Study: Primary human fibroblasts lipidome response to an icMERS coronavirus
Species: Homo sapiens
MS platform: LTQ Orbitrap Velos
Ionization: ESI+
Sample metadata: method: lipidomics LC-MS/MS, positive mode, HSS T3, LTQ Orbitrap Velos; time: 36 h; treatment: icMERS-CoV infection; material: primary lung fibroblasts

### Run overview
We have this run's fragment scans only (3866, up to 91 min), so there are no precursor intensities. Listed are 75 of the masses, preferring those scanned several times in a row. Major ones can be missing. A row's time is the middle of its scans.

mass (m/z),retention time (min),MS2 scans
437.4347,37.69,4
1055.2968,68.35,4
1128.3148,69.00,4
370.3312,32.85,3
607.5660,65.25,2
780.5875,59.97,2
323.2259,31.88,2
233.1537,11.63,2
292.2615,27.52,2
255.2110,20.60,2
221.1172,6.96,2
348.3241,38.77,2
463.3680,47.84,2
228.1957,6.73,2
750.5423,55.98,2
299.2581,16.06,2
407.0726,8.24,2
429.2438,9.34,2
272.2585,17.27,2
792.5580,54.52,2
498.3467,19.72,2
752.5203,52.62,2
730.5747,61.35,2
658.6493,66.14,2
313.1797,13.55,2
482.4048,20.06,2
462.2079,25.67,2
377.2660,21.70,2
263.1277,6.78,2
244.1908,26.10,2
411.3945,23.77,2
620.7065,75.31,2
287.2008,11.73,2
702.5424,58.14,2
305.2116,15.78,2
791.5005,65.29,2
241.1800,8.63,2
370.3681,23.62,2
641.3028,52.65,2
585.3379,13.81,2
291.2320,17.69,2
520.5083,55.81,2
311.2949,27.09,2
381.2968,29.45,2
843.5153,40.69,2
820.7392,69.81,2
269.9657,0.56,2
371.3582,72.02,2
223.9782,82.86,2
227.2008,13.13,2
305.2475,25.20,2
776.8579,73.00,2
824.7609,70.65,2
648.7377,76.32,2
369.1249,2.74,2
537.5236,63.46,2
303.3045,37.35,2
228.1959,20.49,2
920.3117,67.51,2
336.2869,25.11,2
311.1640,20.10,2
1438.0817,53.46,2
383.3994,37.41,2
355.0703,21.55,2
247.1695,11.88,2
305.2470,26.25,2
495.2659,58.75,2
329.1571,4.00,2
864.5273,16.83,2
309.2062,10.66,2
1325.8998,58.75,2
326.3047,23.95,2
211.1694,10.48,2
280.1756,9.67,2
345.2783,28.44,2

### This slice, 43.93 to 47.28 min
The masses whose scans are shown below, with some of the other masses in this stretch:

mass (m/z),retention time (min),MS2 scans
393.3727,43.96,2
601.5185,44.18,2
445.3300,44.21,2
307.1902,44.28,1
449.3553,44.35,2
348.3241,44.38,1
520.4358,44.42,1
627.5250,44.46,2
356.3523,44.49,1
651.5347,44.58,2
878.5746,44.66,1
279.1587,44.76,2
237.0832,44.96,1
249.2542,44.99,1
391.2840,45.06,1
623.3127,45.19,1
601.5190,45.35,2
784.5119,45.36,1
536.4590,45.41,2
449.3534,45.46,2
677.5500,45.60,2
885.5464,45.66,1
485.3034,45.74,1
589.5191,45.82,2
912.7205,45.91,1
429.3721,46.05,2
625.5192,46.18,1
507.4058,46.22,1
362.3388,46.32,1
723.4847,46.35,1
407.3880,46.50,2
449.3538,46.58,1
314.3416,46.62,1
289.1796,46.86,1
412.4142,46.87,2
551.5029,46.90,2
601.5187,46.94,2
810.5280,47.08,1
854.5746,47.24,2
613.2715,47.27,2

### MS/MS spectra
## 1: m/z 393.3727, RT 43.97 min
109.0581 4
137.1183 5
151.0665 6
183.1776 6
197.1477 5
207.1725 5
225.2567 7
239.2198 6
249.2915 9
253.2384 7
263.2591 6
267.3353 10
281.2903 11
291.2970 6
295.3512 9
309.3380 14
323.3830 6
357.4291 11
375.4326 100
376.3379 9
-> Tentative composition C26H49O2+. A better scan would help confirm this. Some main peaks are unassigned, so the spectrum may be mixed.

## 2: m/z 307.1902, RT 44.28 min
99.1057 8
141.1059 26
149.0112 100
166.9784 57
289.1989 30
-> Ion formula C18H27O4+; adduct and structure open. A better scan would help confirm this. Some main peaks are unassigned, so the spectrum may be mixed.

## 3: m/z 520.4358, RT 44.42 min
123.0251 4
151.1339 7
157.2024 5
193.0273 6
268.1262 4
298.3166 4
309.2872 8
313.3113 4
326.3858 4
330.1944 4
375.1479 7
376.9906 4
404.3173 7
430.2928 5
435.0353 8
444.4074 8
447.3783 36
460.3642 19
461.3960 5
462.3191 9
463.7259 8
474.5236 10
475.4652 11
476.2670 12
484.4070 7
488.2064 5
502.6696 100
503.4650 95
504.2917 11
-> Tentative composition C32H58NO4+. A better scan would help confirm this. Some main peaks are unassigned, so the spectrum may be mixed.

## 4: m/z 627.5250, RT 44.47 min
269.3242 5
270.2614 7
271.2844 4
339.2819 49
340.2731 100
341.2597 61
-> Tentative composition C41H69O4+. What was isolated is the M+2 isotope of that ion.

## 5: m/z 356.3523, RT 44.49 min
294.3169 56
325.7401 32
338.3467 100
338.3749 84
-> Ion formula C22H46NO2+; adduct and structure open.

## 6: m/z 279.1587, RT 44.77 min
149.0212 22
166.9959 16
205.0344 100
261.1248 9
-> Ion formula C16H23O4+; adduct and structure open. A better scan would help confirm this. Some main peaks are unassigned, so the spectrum may be mixed.

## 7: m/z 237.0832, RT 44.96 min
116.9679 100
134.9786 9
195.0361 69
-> Likely inorganic or metal-containing ion. Confidence 0.93.

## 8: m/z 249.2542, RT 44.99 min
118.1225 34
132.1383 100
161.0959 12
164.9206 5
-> By mass alone: 132.1383 C7H18NO+, 118.1225 C6H16NO+. Formula: undetermined. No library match.

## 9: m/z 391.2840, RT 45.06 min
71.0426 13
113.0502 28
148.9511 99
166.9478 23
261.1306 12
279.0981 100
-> Tentative composition C24H39O4+. A better scan would help confirm this. Some main peaks are unassigned, so the spectrum may be mixed.

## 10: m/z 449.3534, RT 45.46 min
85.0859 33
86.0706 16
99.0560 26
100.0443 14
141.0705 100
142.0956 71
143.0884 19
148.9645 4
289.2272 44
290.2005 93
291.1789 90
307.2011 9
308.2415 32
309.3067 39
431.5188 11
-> By mass alone: 141.0705 C11H9+, 86.0706 C3H8N3+. Formula: undetermined. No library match.

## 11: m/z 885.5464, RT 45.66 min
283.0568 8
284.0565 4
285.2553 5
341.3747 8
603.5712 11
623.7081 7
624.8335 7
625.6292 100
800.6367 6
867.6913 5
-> Likely formula C47H81O13P ([M+H]+, ion C47H82O13P+). Confidence 0.92. Class: Glycerophospholipids. A better scan would help confirm this.
Peak assignments:
m/z 603.5712 C40H75O3+
m/z 283.0568 C9H16O8P+

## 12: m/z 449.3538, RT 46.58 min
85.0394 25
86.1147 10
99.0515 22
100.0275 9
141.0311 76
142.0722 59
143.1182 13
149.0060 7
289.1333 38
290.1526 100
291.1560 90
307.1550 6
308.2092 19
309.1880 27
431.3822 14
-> By mass alone: 143.1182 C7H15N2O+, 85.0394 C3H5N2O+. Formula: undetermined. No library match.

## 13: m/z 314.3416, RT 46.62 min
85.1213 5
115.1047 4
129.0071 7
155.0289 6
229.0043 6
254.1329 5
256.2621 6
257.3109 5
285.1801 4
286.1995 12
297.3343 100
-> Tentative composition C20H44NO+. Some main peaks are unassigned, so the spectrum may be mixed.

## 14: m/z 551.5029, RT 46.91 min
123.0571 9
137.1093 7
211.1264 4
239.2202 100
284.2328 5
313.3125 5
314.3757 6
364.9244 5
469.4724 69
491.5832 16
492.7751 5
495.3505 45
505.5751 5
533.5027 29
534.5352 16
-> Ion formula C35H67O4+; adduct and structure open. A better scan would help confirm this. Some main peaks are unassigned, so the spectrum may be mixed.

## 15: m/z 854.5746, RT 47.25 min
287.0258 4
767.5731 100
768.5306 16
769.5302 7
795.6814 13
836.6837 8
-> Tentative composition C43H85NO13P+. This ion alone may not settle the call.

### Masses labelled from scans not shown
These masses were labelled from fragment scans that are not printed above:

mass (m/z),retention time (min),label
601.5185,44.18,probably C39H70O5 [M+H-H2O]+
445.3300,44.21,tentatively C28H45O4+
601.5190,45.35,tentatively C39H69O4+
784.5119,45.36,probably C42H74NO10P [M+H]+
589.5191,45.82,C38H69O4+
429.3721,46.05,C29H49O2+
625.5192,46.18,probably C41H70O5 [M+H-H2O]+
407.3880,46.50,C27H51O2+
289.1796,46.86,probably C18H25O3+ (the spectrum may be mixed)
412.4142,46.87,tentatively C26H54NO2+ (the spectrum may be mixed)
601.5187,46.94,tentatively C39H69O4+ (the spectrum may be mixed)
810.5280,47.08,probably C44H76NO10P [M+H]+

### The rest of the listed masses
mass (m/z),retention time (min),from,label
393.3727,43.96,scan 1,tentatively C26H49O2+ (the spectrum may be mixed)
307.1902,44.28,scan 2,probably C18H27O4+ (the spectrum may be mixed)
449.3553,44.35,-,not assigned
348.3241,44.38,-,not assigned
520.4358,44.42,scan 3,tentatively C32H58NO4+ (the spectrum may be mixed)
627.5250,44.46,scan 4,perhaps an isotope peak of C41H69O4+
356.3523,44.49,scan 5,probably C22H46NO2+
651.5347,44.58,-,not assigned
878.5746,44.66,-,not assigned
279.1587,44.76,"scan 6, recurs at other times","probably C16H23O4+ (the spectrum may be mixed) (perhaps background, or a peak's tail)"
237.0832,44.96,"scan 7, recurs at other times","probably an inorganic or metal-containing ion (perhaps background, or a peak's tail)"
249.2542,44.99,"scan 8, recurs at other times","not assigned (perhaps background, or a peak's tail)"
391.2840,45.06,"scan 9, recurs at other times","tentatively C24H39O4+ (the spectrum may be mixed) (perhaps background, or a peak's tail)"
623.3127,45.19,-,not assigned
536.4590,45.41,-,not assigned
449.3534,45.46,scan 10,not assigned
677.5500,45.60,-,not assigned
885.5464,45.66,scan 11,probably C47H81O13P [M+H]+
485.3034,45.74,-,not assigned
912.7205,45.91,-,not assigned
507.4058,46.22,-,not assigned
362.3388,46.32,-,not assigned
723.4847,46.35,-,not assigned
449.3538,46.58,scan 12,not assigned
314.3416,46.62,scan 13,tentatively C20H44NO+ (the spectrum may be mixed)
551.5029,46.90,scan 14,probably C35H67O4+ (the spectrum may be mixed)
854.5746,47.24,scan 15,tentatively C43H85NO13P+
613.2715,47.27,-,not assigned